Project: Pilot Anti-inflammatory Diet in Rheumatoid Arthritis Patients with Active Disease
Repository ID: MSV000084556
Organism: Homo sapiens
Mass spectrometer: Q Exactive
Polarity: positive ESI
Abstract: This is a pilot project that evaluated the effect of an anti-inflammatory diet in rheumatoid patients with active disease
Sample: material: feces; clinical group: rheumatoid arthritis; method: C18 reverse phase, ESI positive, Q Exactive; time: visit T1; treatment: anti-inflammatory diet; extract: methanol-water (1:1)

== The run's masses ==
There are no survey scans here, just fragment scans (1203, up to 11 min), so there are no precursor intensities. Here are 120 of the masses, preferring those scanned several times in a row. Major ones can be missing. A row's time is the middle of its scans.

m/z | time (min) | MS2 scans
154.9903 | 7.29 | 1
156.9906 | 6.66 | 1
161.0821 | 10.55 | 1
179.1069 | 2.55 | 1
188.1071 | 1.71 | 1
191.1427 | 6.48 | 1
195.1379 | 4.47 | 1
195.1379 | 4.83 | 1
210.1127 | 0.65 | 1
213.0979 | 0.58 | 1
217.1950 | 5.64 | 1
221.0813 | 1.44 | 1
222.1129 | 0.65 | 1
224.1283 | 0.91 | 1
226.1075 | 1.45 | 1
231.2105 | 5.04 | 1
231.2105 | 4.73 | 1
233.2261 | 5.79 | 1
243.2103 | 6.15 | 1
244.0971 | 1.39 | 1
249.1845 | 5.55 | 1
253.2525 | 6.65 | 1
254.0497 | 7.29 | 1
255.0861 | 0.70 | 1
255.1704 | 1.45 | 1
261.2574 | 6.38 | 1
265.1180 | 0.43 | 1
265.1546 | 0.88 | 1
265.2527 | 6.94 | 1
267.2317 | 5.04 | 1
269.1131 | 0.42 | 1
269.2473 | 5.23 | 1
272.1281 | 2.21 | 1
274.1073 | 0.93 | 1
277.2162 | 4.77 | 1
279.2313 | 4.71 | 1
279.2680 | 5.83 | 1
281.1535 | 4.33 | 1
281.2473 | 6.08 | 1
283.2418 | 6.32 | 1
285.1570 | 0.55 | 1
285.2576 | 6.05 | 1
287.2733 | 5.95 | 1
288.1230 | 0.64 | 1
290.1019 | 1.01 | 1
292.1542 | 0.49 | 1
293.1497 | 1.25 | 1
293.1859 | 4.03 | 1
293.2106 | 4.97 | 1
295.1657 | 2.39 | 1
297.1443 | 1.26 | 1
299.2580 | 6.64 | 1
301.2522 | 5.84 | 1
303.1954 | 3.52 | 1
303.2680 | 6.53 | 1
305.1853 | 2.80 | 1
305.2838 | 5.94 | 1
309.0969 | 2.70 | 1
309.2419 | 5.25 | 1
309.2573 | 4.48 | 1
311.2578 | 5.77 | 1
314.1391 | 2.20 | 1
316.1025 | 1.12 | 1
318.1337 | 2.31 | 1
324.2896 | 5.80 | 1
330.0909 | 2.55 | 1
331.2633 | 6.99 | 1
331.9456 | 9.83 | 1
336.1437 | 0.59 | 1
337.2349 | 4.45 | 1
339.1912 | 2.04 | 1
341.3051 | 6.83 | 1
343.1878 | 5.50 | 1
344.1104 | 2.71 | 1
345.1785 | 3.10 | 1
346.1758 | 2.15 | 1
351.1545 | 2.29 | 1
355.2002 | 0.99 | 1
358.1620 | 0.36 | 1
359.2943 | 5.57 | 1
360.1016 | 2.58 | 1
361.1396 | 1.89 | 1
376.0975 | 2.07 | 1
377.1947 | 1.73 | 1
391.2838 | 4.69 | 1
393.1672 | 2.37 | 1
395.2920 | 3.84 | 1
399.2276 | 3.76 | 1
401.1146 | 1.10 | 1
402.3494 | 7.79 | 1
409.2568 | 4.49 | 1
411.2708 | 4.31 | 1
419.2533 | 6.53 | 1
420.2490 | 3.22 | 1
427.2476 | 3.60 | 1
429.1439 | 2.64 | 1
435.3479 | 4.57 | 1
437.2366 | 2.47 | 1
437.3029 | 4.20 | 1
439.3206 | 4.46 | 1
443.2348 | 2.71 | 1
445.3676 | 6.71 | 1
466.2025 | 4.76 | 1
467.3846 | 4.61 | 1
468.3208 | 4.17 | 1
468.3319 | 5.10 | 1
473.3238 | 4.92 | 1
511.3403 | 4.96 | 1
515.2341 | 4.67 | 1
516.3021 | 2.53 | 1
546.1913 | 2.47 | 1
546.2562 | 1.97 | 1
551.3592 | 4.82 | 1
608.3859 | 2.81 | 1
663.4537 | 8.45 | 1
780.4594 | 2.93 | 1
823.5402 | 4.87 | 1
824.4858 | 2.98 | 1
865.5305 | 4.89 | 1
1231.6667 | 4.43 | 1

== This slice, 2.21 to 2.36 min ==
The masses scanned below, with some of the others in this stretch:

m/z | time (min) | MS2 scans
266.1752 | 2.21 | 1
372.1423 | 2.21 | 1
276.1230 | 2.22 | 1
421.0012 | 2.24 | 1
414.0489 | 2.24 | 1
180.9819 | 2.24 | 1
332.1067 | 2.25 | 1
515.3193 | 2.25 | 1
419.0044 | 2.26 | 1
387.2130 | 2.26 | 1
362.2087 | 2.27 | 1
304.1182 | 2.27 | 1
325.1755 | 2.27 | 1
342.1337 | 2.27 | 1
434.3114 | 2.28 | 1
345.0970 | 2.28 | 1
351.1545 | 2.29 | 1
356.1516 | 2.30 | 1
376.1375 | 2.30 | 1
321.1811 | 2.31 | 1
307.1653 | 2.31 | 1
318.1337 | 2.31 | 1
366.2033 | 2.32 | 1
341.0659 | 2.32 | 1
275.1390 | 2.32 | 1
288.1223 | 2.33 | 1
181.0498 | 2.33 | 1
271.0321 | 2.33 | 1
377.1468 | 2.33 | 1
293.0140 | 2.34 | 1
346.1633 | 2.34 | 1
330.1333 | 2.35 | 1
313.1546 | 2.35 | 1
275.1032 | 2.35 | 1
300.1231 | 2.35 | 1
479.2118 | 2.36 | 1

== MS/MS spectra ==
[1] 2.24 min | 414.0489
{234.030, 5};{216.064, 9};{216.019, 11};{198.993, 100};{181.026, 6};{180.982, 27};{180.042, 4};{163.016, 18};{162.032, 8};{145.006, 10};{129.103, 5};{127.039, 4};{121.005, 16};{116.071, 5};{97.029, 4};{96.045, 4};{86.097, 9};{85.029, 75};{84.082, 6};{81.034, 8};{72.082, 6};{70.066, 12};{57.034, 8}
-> The ion is C12H23Cl3NO8+. (p = 1.00).
Assigned peaks:
  234.030: C6H14Cl2NO4+
  216.064: C6H15ClNO5+
  216.019: C6H12Cl2NO3+
  198.993: C6H9Cl2O3+
  181.026: C6H10ClO4+
  180.982: C6H7Cl2O2+
  180.042: C6H11ClNO3+
  163.016: C6H8ClO3+
  162.032: C6H9ClNO2+
  145.006: C6H6ClO2+
  127.039: C6H7O3+
  121.005: C4H6ClO2+
  97.029: C5H5O2+
  85.029: C4H5O2+
  81.034: C5H5O+
  57.034: C3H5O+

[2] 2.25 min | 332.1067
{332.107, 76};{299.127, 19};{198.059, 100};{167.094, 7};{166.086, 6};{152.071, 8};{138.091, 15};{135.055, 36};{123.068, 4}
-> Likely formula C16H17N3O3S ([M+H]+, ion C16H18N3O3S+). (p = 0.98). Likely class: Benzimidazoles.
Assigned peaks:
  332.107: C16H18N3O3S+ precursor
  299.127: C16H17N3O3+•
  198.059: C9H12NO2S+
  166.086: C9H12NO2+
  152.071: C8H10NO2+
  138.091: C8H12NO+
  135.055: C7H7N2O+
Chance of each structure for C16H17N3O3S [M+H]+:
  COc1c(CO)cnc(CSc2nc3ccc(O)cc3[nH]2)c1C (in silico) 0.15
  COc1c(C)cnc(CSc2nc3ccc(O)cc3[nH]2)c1OC 0.08
  not listed 0.77

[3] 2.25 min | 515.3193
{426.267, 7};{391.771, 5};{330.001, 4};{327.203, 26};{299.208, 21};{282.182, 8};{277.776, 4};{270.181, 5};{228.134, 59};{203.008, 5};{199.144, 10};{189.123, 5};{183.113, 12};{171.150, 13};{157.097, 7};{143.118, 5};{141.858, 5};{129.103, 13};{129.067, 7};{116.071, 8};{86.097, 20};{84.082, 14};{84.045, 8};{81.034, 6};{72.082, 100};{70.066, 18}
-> Likely formula C23H42N6O7 ([M+H]+, ion C23H43N6O7+). (p = 0.80). Likely class: Carboxylic acids and derivatives.
Assigned peaks:
  327.203: C15H27N4O4+
  299.208: C14H27N4O3+
  282.182: C14H24N3O3+
  270.181: C13H24N3O3+
  228.134: C10H18N3O3+
  199.144: C10H19N2O2+
  189.123: C8H17N2O3+
  183.113: C9H15N2O2+
  171.150: C9H19N2O+
  157.097: C7H13N2O2+
  143.118: C7H15N2O+
  129.103: C6H13N2O+
  129.067: C5H9N2O2+
  116.071: C5H10NO2+
  86.097: C5H12N+
  84.082: C5H10N+
  84.045: C4H6NO+
  81.034: C5H5O+
  72.082: C4H10N+
  70.066: C4H8N+
Chance of each structure for C23H42N6O7 [M+H]+:
  CC(NC(=O)C(NC(=O)C(C)NC(=O)CNC(=O)C(NC(=O)C(N)C(C)C)C(C)C)C(C)C)C(=O)O (in silico) 0.13
  not listed 0.87

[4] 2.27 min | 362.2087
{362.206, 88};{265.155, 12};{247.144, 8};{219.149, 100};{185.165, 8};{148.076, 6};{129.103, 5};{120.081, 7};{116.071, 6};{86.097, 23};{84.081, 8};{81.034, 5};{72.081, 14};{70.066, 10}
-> By mass alone: 129.103 C6H13N2O+, 120.081 C8H10N+, 116.071 C5H10NO2+, 86.097 C5H12N+, 84.081 C5H10N+, 72.081 C4H10N+. Possible markers: 86.097 (leucine or isoleucine immonium).

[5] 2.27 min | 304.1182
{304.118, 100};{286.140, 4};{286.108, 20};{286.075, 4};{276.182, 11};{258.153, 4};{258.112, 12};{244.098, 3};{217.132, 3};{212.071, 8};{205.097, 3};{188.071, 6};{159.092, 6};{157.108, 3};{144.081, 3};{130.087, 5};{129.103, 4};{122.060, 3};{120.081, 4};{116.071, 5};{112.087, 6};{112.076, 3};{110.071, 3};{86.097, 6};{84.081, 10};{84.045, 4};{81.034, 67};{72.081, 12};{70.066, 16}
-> Likely formula C16H17NO5 ([M+H]+, ion C16H18NO5+). (p = 0.82).
Assigned peaks:
  304.118: C16H18NO5+ precursor
  286.108: C16H16NO4+ loss of H2O
  258.112: C15H16NO3+ loss of CH2O2
  244.098: C14H14NO3+ loss of C2H4O2
  212.071: C13H10NO2+ loss of C3H8O3
  188.071: C11H10NO2+
  144.081: C10H10N+
  130.087: C6H12NO2+
  122.060: C7H8NO+
  120.081: C8H10N+
  116.071: C5H10NO2+
  112.076: C6H10NO+
  86.097: C5H12N+
  84.081: C5H10N+
  84.045: C4H6NO+
  81.034: C5H5O+
  72.081: C4H10N+
  70.066: C4H8N+

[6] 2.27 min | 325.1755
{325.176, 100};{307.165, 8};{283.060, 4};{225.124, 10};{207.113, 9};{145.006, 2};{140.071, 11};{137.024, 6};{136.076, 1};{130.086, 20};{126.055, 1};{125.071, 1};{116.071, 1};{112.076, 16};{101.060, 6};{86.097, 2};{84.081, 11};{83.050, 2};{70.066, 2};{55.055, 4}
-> The ion is C16H25N2O5+. (p = 0.93).
Assigned peaks:
  325.176: C16H25N2O5+ precursor
  307.165: C16H23N2O4+ loss of H2O
  225.124: C11H17N2O3+
  207.113: C11H15N2O2+
  140.071: C7H10NO2+
  137.024: C7H5O3+
  136.076: C8H10NO+
  130.086: C6H12NO2+
  126.055: C6H8NO2+
  125.071: C6H9N2O+
  116.071: C5H10NO2+
  112.076: C6H10NO+
  101.060: C5H9O2+
  86.097: C5H12N+
  84.081: C5H10N+
  83.050: C5H7O+
  70.066: C4H8N+
  55.055: C4H7+

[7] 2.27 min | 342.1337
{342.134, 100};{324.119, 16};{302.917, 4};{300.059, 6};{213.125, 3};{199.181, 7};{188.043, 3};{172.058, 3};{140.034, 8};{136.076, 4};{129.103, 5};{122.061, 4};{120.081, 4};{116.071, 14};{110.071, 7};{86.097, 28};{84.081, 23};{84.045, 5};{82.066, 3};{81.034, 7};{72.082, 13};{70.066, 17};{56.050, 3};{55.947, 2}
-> By mass alone: 140.034 C6H6NO3+, 136.076 C8H10NO+, 129.103 C6H13N2O+, 120.081 C8H10N+, 116.071 C5H10NO2+, 110.071 C5H8N3+, 86.097 C5H12N+, 84.081 C5H10N+, 84.045 C4H6NO+, 82.066 C5H8N+, 72.082 C4H10N+, 70.066 C4H8N+, 56.050 C3H6N+. Possible markers: 136.076 (tyrosine immonium), 120.081 (phenylalanine immonium), 110.071 (histidine immonium).

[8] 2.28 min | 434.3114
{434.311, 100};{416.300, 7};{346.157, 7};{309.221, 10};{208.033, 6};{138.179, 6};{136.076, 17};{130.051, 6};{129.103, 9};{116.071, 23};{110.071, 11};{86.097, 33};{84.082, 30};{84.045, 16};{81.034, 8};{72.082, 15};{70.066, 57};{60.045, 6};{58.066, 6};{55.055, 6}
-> By mass alone: 136.076 C8H10NO+, 130.051 C5H8NO3+, 129.103 C6H13N2O+, 116.071 C5H10NO2+, 110.071 C5H8N3+, 86.097 C5H12N+, 84.045 C4H6NO+, 81.034 C5H5O+, 72.082 C4H10N+, 70.066 C4H8N+, 60.045 C2H6NO+, 58.066 C3H8N+. Possible markers: 136.076 (tyrosine immonium), 110.071 (histidine immonium), 86.097 (leucine or isoleucine immonium).

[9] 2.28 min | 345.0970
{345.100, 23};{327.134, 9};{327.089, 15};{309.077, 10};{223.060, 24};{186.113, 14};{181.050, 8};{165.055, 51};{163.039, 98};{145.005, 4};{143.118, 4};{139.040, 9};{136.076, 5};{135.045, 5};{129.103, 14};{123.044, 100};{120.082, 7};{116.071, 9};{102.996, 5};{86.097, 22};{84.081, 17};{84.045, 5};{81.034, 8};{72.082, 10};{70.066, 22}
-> Precursor loses H2O to 327.089, 2 H2O to 309.077. By mass alone: 139.040 C7H7O3+, 136.076 C8H10NO+, 129.103 C6H13N2O+, 123.044 C7H7O2+, 120.082 C8H10N+, 116.071 C5H10NO2+, 86.097 C5H12N+, 84.081 C5H10N+, 81.034 C5H5O+, 70.066 C4H8N+. Possible markers: 86.097 (leucine or isoleucine immonium), 84.081 (lysine or pipecolate immonium), 70.066 (proline immonium).

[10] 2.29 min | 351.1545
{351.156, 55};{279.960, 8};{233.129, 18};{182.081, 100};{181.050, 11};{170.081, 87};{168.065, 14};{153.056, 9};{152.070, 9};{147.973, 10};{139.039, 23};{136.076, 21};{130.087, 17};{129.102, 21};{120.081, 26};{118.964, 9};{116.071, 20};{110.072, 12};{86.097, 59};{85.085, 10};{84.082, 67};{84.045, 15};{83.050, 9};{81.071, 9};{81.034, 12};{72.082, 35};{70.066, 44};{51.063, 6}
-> Likely formula C17H22N2O6 ([M+H]+, ion C17H23N2O6+). (p = 0.80). Likely class: Carboxylic acids and derivatives.
Assigned peaks:
  351.156: C17H23N2O6+ precursor
  233.129: C13H17N2O2+
  182.081: C9H12NO3+
  181.050: C9H9O4+
  170.081: C8H12NO3+
  168.065: C8H10NO3+
  153.056: C8H9O3+
  152.070: C8H10NO2+
  139.039: C7H7O3+
  136.076: C8H10NO+
  130.087: C6H12NO2+
  129.102: C6H13N2O+
  120.081: C8H10N+
  116.071: C5H10NO2+
  86.097: C5H12N+
  84.082: C5H10N+
  84.045: C4H6NO+
  83.050: C5H7O+
  81.071: C6H9+
  81.034: C5H5O+
  72.082: C4H10N+
  70.066: C4H8N+

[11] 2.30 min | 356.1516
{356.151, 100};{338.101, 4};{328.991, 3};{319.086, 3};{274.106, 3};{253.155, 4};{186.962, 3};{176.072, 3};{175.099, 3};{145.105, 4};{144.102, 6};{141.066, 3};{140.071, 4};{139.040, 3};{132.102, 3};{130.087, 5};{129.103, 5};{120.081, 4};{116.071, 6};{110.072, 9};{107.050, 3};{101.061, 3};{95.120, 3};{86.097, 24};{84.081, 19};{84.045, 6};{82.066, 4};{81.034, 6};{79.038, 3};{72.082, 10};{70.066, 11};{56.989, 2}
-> By mass alone: 144.102 C7H14NO2+, 141.066 C6H9N2O2+, 140.071 C7H10NO2+, 139.040 C7H7O3+, 130.087 C6H12NO2+, 129.103 C6H13N2O+, 120.081 C8H10N+, 116.071 C5H10NO2+, 107.050 C7H7O+, 86.097 C5H12N+, 84.081 C5H10N+, 84.045 C4H6NO+, 82.066 C5H8N+, 81.034 C5H5O+. Possible markers: 120.081 (phenylalanine immonium), 86.097 (leucine or isoleucine immonium), 84.081 (lysine or pipecolate immonium).

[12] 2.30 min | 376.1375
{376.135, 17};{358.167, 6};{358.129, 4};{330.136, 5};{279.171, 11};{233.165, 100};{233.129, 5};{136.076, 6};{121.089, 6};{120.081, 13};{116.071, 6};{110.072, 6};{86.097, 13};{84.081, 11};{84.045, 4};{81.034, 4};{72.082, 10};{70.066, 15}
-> Ion formula probably C17H23NNaO7+. This spectrum alone may not be enough to confirm it.

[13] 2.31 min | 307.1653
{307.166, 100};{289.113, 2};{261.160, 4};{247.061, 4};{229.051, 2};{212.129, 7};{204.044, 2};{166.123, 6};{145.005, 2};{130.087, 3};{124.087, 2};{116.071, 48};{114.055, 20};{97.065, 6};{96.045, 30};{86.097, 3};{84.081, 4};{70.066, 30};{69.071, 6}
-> The ion is C16H23N2O4+. (p = 0.94). Likely class: Carboxylic acids and derivatives.
Assigned peaks:
  307.166: C16H23N2O4+ precursor
  261.160: C15H21N2O2+ loss of CH2O2
  212.129: C11H18NO3+ loss of C5H5NO
  166.123: C10H16NO+
  130.087: C6H12NO2+
  116.071: C5H10NO2+
  114.055: C5H8NO2+
  97.065: C6H9O+
  96.045: C5H6NO+
  86.097: C5H12N+
  84.081: C5H10N+
  70.066: C4H8N+
  69.071: C5H9+

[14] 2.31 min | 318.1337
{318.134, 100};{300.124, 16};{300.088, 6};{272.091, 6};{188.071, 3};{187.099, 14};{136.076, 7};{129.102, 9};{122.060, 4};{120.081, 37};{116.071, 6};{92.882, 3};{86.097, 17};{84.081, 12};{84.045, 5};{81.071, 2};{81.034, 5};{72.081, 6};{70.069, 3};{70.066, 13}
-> Ion formula probably C17H20NO5+. (p = 0.61).
Assigned peaks:
  318.134: C17H20NO5+ precursor
  300.124: C17H18NO4+ loss of H2O
  188.071: C11H10NO2+
  136.076: C8H10NO+
  122.060: C7H8NO+
  120.081: C8H10N+
  116.071: C5H10NO2+
  86.097: C5H12N+
  84.081: C5H10N+
  84.045: C4H6NO+
  81.034: C5H5O+
  72.081: C4H10N+
  70.066: C4H8N+

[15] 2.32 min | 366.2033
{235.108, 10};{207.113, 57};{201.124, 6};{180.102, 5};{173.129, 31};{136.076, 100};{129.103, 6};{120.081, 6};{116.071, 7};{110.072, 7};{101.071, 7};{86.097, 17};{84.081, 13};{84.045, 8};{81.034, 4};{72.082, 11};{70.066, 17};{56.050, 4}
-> Tentatively Ala-Tyr-Ile, CCC(C)C(NC(=O)C(Cc1ccc(O)cc1)NC(=O)C(C)N)C(=O)O or a related isomer (C18H27N3O5, [M+H]+). (p = 0.52).
Assigned peaks:
  235.108: C12H15N2O3+
  207.113: C11H15N2O2+
  201.124: C9H17N2O3+
  180.102: C10H14NO2+
  173.129: C8H17N2O2+
  136.076: C8H10NO+
  129.103: C6H13N2O+
  120.081: C8H10N+
  116.071: C5H10NO2+
  110.072: C5H8N3+
  101.071: C4H9N2O+
  86.097: C5H12N+
  84.081: C5H10N+
  84.045: C4H6NO+
  81.034: C5H5O+
  72.082: C4H10N+
  70.066: C4H8N+
  56.050: C3H6N+

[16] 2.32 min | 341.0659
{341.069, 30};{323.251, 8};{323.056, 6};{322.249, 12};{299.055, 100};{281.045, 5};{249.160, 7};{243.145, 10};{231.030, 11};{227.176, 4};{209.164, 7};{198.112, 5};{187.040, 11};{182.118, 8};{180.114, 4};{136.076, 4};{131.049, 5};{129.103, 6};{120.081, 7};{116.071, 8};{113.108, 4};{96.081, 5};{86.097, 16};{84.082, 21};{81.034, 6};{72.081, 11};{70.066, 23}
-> Precursor loses C2H2O to 299.055. By mass alone: 129.103 C6H13N2O+, 120.081 C8H10N+, 116.071 C5H10NO2+, 96.081 C6H10N+, 86.097 C5H12N+, 84.082 C5H10N+, 81.034 C5H5O+, 72.081 C4H10N+, 70.066 C4H8N+. Possible markers: 86.097 (leucine or isoleucine immonium), 84.082 (lysine or pipecolate immonium), 70.066 (proline immonium). Tentative formulas, best first: C10H17N2O9S+ 0.12.

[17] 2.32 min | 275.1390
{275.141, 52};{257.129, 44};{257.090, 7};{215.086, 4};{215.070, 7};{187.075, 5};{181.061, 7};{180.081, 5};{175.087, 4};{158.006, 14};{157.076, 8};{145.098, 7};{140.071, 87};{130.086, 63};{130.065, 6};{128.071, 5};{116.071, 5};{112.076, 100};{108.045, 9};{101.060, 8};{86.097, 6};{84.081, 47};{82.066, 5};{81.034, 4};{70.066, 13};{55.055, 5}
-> The ion is C15H19N2O3+. (p = 0.98).
Assigned peaks:
  275.141: C15H19N2O3+ precursor
  257.129: C15H17N2O2+ loss of H2O
  215.070: C13H11O3+ loss of C2H8N2
  187.075: C12H11O2+ loss of C3H8N2O
  181.061: C8H9N2O3+ loss of C7H10
  180.081: C13H10N+
  175.087: C10H11N2O+
  157.076: C10H9N2+
  145.098: C6H13N2O2+
  140.071: C7H10NO2+
  130.086: C6H12NO2+
  130.065: C9H8N+
  128.071: C6H10NO2+
  116.071: C5H10NO2+
  112.076: C6H10NO+
  108.045: C6H6NO+
  101.060: C5H9O2+
  86.097: C5H12N+
  84.081: C5H10N+
  82.066: C5H8N+
  81.034: C5H5O+
  70.066: C4H8N+
  55.055: C4H7+

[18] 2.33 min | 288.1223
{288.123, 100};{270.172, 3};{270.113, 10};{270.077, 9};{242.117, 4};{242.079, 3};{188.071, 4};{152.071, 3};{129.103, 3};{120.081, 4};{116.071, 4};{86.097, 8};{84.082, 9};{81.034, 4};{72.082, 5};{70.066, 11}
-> Ion formula probably C16H18NO4+. (p = 0.70).
Assigned peaks:
  288.123: C16H18NO4+ precursor
  270.113: C16H16NO3+ loss of H2O
  188.071: C11H10NO2+
  152.071: C8H10NO2+
  120.081: C8H10N+
  116.071: C5H10NO2+
  86.097: C5H12N+
  84.082: C5H10N+
  81.034: C5H5O+
  72.082: C4H10N+
  70.066: C4H8N+

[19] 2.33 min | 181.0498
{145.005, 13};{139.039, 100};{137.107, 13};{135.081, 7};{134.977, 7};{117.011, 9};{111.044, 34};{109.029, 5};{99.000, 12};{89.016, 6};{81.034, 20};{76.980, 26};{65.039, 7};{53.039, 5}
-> Likely formula C9H8O4 ([M+H]+, ion C9H9O4+). (p = 0.81).
Assigned peaks:
  139.039: C7H7O3+ loss of C2H2O
  111.044: C6H7O2+ loss of C3H2O2
  109.029: C6H5O2+ loss of C3H4O2
  81.034: C5H5O+
  65.039: C5H5+
  53.039: C4H5+

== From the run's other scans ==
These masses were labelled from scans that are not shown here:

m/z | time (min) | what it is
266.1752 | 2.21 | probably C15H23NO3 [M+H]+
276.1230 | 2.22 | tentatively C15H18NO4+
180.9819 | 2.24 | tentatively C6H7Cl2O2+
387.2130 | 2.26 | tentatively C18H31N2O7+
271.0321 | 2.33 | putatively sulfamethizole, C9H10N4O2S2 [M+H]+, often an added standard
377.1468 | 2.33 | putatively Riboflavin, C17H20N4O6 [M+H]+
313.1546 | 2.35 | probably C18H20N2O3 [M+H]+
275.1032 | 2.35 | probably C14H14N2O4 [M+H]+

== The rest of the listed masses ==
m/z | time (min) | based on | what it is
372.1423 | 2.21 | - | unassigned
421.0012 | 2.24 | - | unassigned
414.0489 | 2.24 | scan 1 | C12H23Cl3NO8+
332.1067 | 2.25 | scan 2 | probably C16H17N3O3S [M+H]+
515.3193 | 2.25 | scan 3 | probably C23H42N6O7 [M+H]+
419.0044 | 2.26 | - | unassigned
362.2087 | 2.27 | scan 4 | unassigned
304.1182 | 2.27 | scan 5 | probably C16H17NO5 [M+H]+
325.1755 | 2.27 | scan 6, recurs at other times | C16H25N2O5+ (perhaps background, or a peak's tail)
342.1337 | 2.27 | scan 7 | unassigned
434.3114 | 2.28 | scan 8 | unassigned
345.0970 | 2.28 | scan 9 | unassigned
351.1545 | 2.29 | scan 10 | probably C17H22N2O6 [M+H]+
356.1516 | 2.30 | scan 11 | unassigned
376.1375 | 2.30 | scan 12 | tentatively C17H23NNaO7+
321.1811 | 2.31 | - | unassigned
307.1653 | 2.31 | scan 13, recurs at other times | C16H23N2O4+ (perhaps background, or a peak's tail)
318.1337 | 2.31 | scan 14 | tentatively C17H20NO5+
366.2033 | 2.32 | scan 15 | tentatively Ala-Tyr-Ile or an isomer, C18H27N3O5 [M+H]+
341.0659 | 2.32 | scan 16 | unassigned
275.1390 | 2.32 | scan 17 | C15H19N2O3+
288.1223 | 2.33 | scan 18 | tentatively C16H18NO4+
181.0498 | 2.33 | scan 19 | probably C9H8O4 [M+H]+
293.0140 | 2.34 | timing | probably [M+Na]+ of the molecule that gives 271.0321 (putatively sulfamethizole), often an added standard
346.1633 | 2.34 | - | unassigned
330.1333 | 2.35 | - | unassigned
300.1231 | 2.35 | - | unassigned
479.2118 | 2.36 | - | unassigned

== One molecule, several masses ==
- At 2.33 min, 2 masses probably come from one molecule, putatively sulfamethizole (C9H10N4O2S2), often an added standard: 271.0321 [M+H]+ and 293.0140 [M+Na]+.